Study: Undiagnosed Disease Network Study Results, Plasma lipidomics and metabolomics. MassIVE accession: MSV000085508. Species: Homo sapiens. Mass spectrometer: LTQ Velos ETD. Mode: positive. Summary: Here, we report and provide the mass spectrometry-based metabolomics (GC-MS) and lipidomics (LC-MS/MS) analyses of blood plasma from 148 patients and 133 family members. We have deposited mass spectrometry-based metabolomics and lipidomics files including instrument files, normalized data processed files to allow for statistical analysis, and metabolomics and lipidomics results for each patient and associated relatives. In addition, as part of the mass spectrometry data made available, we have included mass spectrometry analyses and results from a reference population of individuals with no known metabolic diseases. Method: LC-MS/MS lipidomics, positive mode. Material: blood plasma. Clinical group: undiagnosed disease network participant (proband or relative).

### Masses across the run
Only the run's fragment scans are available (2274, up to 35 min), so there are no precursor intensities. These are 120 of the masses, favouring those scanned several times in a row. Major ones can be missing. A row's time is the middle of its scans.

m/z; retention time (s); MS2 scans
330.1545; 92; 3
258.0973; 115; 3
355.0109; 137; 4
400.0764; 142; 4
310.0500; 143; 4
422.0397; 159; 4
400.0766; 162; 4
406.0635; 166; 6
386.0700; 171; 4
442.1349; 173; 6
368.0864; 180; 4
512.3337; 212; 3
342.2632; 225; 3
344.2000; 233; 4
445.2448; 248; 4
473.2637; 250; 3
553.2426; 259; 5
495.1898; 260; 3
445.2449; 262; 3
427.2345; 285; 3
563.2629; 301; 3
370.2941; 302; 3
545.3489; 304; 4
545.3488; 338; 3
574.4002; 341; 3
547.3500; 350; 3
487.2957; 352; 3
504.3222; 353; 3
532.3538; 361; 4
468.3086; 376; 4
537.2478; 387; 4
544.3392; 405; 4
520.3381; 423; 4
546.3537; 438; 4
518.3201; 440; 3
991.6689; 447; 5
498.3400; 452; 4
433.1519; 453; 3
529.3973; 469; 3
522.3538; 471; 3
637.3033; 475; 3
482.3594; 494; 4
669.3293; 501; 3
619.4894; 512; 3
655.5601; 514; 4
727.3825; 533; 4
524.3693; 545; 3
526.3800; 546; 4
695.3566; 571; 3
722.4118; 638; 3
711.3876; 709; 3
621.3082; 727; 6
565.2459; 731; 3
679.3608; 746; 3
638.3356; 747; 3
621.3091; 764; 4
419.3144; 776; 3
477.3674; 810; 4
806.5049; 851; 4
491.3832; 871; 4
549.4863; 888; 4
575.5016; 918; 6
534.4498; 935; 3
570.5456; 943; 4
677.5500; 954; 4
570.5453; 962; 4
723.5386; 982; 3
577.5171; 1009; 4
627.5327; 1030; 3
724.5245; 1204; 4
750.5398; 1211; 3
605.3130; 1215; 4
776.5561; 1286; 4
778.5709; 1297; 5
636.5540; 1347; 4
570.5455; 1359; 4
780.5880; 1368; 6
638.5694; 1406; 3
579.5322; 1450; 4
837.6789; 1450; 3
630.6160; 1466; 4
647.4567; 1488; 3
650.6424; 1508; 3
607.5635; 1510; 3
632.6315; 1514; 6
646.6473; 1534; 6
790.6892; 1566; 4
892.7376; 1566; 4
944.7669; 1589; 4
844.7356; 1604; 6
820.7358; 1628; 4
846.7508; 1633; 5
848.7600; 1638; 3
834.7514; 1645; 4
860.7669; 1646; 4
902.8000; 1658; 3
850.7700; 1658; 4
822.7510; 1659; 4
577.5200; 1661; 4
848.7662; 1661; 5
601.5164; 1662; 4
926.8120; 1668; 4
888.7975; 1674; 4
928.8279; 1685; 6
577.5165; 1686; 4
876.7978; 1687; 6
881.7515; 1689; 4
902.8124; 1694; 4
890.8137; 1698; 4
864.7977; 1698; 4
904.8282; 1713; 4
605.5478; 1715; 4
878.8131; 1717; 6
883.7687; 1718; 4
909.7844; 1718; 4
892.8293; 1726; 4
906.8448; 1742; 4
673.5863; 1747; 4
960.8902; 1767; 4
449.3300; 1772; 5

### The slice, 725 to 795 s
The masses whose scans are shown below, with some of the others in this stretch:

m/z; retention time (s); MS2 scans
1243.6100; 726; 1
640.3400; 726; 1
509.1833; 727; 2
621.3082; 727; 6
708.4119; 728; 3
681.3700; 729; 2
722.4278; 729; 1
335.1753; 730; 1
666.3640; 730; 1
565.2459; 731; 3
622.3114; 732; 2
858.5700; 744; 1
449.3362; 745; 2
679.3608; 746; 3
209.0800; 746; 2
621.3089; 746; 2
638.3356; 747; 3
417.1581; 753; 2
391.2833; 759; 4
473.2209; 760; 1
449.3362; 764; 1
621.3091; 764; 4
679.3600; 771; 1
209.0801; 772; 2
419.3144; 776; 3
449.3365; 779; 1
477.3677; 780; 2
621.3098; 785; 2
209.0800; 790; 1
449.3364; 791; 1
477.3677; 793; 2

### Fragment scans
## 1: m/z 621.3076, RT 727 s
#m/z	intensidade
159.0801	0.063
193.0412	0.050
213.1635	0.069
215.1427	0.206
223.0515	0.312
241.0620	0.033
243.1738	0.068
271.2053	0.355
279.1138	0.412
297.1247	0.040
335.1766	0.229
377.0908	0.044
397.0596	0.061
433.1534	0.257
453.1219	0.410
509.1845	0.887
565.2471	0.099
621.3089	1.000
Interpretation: C33H51O7P2+; most likely C33H50O7P2 as [M+H]+. No structure assigned. Likely class: Benzene and substituted derivatives.
Fragment ions: m/z 159.0801 C11H11O+ | m/z 213.1635 C16H21+ | m/z 215.1427 C15H19O+ | m/z 223.0515 C11H12O3P+ | m/z 243.1738 C17H23O+ | m/z 271.2053 C19H27O+ | m/z 279.1138 C15H20O3P+ | m/z 297.1247 C15H22O4P+ | m/z 335.1766 C19H28O3P+ | m/z 377.0908 C15H23O7P2+ | m/z 397.0596 C17H19O7P2+ | m/z 433.1534 C19H31O7P2+ | m/z 453.1219 C21H27O7P2+ | m/z 509.1845 C25H35O7P2+ | m/z 565.2471 C29H43O7P2+ loss of C4H8 | m/z 621.3089 precursor

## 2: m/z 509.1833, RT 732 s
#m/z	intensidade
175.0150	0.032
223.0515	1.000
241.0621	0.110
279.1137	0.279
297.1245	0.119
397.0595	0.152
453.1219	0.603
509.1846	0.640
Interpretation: Likely metal adduct ion.

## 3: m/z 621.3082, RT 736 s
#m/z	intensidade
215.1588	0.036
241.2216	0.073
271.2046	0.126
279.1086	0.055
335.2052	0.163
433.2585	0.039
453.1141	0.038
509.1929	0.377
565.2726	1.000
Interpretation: Composition C33H51O7P2+; not identified further. This scan alone may not settle the call. Some main peaks are unassigned, so the spectrum may be mixed.

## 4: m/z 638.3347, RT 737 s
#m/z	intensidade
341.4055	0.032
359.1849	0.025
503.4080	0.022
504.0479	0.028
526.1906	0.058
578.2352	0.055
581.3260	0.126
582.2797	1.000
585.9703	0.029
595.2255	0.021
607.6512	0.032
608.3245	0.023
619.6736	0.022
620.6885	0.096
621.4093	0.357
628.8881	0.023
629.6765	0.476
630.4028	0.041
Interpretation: Composition C33H54NO7P2+; not identified further. This ion alone may not settle the call.

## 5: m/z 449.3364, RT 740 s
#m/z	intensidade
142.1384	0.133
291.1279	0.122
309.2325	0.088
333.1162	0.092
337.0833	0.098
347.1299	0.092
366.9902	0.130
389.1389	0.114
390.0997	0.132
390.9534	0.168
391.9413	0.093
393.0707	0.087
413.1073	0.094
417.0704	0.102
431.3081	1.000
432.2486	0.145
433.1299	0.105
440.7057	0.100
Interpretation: Tentative composition C26H45N2O4+. This scan alone may not settle the call. Some main peaks are unassigned, so the spectrum may be mixed.

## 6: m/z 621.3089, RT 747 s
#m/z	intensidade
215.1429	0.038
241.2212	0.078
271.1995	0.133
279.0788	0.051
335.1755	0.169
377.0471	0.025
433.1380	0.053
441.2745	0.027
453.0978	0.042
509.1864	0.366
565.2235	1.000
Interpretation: Composition C33H51O7P2+; not identified further. This scan alone may not settle the call. Some main peaks are unassigned, so the spectrum may be mixed.

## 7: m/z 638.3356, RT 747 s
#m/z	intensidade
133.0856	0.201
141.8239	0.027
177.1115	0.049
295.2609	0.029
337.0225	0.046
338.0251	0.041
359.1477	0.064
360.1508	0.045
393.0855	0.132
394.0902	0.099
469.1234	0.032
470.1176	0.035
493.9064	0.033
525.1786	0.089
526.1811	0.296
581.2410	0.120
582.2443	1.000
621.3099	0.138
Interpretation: Tentative composition C33H54NO7P2+. This ion alone may not settle the call. Some main peaks are unassigned, so the spectrum may be mixed.

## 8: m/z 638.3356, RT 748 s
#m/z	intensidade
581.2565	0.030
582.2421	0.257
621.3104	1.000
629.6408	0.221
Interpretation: Tentative composition C33H54NO7P2+. This ion alone may not settle the call.
Fragment ions: m/z 621.3104 C33H51O7P2+ loss of NH3

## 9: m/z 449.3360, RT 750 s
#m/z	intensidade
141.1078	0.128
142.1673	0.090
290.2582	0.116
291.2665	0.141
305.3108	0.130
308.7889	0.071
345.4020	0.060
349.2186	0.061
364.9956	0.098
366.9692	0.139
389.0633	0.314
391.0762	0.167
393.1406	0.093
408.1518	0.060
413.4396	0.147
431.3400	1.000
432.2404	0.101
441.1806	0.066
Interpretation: Tentative composition C26H45N2O4+. This scan alone may not settle the call. Some main peaks are unassigned, so the spectrum may be mixed.

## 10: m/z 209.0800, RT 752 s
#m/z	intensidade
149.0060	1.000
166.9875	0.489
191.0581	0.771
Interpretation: Tentative composition C11H13O4+. Some main peaks are unassigned, so the spectrum may be mixed.

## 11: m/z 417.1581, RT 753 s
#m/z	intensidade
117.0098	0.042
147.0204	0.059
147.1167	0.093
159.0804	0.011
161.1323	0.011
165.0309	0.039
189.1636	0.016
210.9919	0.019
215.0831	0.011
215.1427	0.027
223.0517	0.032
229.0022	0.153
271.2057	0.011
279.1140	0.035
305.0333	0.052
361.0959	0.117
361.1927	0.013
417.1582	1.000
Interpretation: C19H31O6P2+; most likely C19H30O6P2 as [M+H]+. No structure assigned.
Fragment ions: m/z 147.0204 C5H8O3P+ | m/z 147.1167 C11H15+ | m/z 159.0804 C11H11O+ | m/z 161.1323 C12H17+ | m/z 189.1636 C14H21+ | m/z 210.9919 C5H9O5P2+ | m/z 215.0831 C10H16O3P+ | m/z 215.1427 C15H19O+ | m/z 223.0517 C11H12O3P+ | m/z 229.0022 C5H11O6P2+ | m/z 279.1140 C15H20O3P+ | m/z 305.0333 C11H15O6P2+ | m/z 361.0959 C15H23O6P2+ loss of C4H8 | m/z 417.1582 precursor
Candidates for C19H30O6P2 [M+H]+, with the chance of each: CC(C)(C)c1ccc(OP2OCC3(COP(O)OC3)CO2)c(C(C)(C)C)c1, p=55% | something else, p=45%

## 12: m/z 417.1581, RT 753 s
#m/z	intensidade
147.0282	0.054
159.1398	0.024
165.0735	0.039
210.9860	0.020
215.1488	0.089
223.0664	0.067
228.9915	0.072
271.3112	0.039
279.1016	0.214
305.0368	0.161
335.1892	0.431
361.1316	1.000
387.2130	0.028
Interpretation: Tentatively CC(C)(C)c1ccc(OP2OCC3(COP(O)OC3)CO2)c(C(C)(C)C)c1 (C19H30O6P2, [M+H]+). This scan alone may not settle the call.
Fragment ions: m/z 279.1016 C18H15O3+ | m/z 361.1316 C16H27O5P2+ loss of C3H4O
Candidates for C19H30O6P2 [M+H]+, with the chance of each: CC(C)(C)c1ccc(OP2OCC3(COP(O)OC3)CO2)c(C(C)(C)C)c1, p=53% | something else, p=47%

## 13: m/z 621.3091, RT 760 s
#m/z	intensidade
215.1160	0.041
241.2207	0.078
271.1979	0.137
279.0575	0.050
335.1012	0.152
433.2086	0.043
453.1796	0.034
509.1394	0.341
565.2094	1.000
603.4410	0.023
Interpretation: Composition C33H51O7P2+; not identified further. This scan alone may not settle the call. Some main peaks are unassigned, so the spectrum may be mixed.

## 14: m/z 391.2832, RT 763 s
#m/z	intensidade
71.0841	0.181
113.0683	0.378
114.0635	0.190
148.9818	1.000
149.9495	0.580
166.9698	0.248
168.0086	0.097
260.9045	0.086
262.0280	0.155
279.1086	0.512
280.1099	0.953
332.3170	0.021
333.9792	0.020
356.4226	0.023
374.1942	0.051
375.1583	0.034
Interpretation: Tentative composition C24H39O4+. This scan alone may not settle the call. Some main peaks are unassigned, so the spectrum may be mixed.

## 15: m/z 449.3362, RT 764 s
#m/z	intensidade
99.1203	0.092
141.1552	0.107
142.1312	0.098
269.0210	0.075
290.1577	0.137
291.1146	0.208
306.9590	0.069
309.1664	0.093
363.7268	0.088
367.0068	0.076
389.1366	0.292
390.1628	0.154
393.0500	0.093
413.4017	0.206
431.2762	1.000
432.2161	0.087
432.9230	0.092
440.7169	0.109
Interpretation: Tentative composition C26H45N2O4+. This scan alone may not settle the call. Some main peaks are unassigned, so the spectrum may be mixed.

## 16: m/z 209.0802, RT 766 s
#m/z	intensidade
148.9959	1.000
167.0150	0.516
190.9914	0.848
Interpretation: Composition C11H13O4+; not identified further. This scan alone may not settle the call. Some main peaks are unassigned, so the spectrum may be mixed.

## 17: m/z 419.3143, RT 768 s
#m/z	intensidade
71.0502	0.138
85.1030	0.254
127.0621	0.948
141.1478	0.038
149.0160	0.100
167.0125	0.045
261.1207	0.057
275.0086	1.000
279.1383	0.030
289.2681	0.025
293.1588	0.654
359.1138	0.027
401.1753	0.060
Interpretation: Composition C26H43O4+; not identified further. This scan alone may not settle the call. Some main peaks are unassigned, so the spectrum may be mixed.

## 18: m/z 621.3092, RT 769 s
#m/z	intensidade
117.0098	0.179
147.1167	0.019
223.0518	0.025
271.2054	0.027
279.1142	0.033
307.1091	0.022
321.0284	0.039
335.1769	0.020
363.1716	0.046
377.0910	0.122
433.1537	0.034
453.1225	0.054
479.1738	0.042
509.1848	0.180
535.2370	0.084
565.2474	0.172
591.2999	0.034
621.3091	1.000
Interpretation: C33H51O7P2+; most likely C33H50O7P2 as [M+H]+. No structure assigned. This scan alone may not settle the call.
Fragment ions: m/z 147.1167 C11H15+ | m/z 223.0518 C11H12O3P+ | m/z 271.2054 C19H27O+ | m/z 279.1142 C15H20O3P+ | m/z 307.1091 C16H20O4P+ | m/z 321.0284 C11H15O7P2+ | m/z 335.1769 C19H28O3P+ | m/z 363.1716 C20H28O4P+ | m/z 377.0910 C15H23O7P2+ | m/z 433.1537 C19H31O7P2+ | m/z 453.1225 C21H27O7P2+ | m/z 479.1738 C24H33O6P2+ | m/z 509.1848 C25H35O7P2+ | m/z 535.2370 C28H41O6P2+ loss of C5H10O | m/z 565.2474 C29H43O7P2+ loss of C4H8 | m/z 591.2999 C32H49O6P2+ loss of CH2O | m/z 621.3091 precursor
Candidates for C33H50O7P2 [M+H]+, with the chance of each: CC(C)(C)c1ccc(OP2OCC3(CO2)COP(=O)(Oc2ccc(C(C)(C)C)cc2C(C)(C)C)OC3)c(C(C)(C)C)c1, p=29% | CC(C)(C)c1ccc(OP2(=O)OCC3(CO2)COP(=O)(c2ccc(C(C)(C)C)cc2C(C)(C)C)OC3)c(C(C)(C)C)c1 (in silico), p=3% | something else, p=68%

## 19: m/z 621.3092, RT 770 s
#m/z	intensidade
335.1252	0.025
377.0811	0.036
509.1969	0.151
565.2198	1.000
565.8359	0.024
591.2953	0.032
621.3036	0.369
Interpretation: Composition C33H51O7P2+; not identified further. This scan alone may not settle the call. Some main peaks are unassigned, so the spectrum may be mixed.

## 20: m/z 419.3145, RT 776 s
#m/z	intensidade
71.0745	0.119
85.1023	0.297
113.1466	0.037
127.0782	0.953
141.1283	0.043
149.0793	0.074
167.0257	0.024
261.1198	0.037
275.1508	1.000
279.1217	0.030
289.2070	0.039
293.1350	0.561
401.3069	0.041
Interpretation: Tentative composition C26H43O4+. This scan alone may not settle the call. Some main peaks are unassigned, so the spectrum may be mixed.

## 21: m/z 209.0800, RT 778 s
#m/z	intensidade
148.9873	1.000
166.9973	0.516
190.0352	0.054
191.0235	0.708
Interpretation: Tentative composition C11H13O4+. This scan alone may not settle the call. Some main peaks are unassigned, so the spectrum may be mixed.

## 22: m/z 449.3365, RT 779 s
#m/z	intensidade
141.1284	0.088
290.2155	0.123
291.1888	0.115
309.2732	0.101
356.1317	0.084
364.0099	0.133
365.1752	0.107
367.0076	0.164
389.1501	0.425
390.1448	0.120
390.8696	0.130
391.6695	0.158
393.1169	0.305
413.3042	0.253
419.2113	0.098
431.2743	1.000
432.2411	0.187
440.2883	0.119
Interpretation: Tentative composition C26H45N2O4+. This scan alone may not settle the call. Some main peaks are unassigned, so the spectrum may be mixed.

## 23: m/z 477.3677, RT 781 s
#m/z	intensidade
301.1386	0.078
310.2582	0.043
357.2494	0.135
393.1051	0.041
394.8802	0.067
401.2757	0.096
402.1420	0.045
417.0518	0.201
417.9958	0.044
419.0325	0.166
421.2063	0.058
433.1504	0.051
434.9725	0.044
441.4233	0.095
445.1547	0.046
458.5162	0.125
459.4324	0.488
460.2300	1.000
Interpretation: Tentative composition C28H49N2O4+. This scan alone may not settle the call. Some main peaks are unassigned, so the spectrum may be mixed.

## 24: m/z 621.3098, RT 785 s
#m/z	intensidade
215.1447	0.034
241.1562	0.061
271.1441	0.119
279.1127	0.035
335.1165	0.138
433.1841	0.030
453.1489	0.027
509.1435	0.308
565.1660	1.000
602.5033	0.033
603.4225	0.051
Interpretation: Composition C33H51O7P2+; not identified further. This scan alone may not settle the call. Some main peaks are unassigned, so the spectrum may be mixed.

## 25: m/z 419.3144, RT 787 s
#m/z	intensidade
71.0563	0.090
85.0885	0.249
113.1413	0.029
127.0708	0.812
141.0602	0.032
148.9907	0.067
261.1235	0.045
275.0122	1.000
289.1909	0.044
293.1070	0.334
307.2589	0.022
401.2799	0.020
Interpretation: Composition C26H43O4+; not identified further. This scan alone may not settle the call. Some main peaks are unassigned, so the spectrum may be mixed.

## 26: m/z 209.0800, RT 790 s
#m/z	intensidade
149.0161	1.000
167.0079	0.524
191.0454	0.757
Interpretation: Composition C11H13O4+; not identified further. This scan alone may not settle the call. Some main peaks are unassigned, so the spectrum may be mixed.

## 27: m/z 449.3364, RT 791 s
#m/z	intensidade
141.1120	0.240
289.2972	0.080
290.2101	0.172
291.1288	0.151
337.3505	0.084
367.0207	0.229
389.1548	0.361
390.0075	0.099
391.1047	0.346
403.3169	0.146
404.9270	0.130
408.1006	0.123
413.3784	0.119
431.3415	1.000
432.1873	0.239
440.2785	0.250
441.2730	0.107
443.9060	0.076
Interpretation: Tentative composition C26H45N2O4+. This scan alone may not settle the call. Some main peaks are unassigned, so the spectrum may be mixed.

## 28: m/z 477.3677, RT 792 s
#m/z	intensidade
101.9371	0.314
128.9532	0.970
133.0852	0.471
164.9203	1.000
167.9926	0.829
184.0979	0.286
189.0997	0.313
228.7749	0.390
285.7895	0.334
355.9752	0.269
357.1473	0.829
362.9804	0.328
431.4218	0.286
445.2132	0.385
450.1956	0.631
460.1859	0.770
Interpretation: Tentative composition C28H49N2O4+. This scan alone may not settle the call.

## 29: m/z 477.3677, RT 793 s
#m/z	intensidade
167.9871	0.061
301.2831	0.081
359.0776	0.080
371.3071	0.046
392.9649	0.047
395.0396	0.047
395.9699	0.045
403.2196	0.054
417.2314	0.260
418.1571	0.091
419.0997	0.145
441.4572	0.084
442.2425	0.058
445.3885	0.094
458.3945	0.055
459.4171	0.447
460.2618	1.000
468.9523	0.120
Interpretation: Tentative composition C28H49N2O4+. This scan alone may not settle the call. Some main peaks are unassigned, so the spectrum may be mixed.

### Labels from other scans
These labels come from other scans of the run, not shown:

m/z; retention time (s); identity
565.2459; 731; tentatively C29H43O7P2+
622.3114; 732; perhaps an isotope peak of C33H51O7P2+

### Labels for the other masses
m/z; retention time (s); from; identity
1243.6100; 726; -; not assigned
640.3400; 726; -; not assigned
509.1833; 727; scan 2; probably a metal adduct ion
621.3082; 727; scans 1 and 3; probably C33H50O7P2 [M+H]+
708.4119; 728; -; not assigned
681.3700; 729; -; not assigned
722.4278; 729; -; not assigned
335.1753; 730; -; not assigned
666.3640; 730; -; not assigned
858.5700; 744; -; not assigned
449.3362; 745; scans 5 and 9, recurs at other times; tentatively C26H45N2O4+ (the spectrum may be mixed) (perhaps background, or a peak's tail)
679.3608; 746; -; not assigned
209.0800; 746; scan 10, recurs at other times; tentatively C11H13O4+ (the spectrum may be mixed) (perhaps background, or a peak's tail)
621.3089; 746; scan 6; probably C33H51O7P2+ (the spectrum may be mixed)
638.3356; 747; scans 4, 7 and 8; probably C33H54NO7P2+
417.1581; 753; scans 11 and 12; tentatively CC(C)(C)c1ccc(OP2OCC3(COP(O)OC3)CO2)c(C(C)(C)C)c1, C19H30O6P2 [M+H]+, usually a lab contaminant
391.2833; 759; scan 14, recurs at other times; tentatively C24H39O4+ (the spectrum may be mixed) (perhaps background, or a peak's tail)
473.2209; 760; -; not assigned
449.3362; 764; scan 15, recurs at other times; tentatively C26H45N2O4+ (the spectrum may be mixed) (perhaps background, or a peak's tail)
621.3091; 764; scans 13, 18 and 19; probably C33H50O7P2 [M+H]+
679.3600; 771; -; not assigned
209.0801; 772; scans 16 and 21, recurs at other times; probably C11H13O4+ (the spectrum may be mixed) (perhaps background, or a peak's tail)
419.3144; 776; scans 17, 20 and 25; probably C26H43O4+ (the spectrum may be mixed)
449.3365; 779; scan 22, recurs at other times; tentatively C26H45N2O4+ (the spectrum may be mixed) (perhaps background, or a peak's tail)
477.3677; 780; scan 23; tentatively C28H49N2O4+ (the spectrum may be mixed)
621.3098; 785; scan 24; probably C33H51O7P2+ (the spectrum may be mixed)
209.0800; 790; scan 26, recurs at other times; probably C11H13O4+ (the spectrum may be mixed) (perhaps background, or a peak's tail)
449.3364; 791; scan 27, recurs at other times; tentatively C26H45N2O4+ (the spectrum may be mixed) (perhaps background, or a peak's tail)
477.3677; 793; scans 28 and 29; tentatively C28H49N2O4+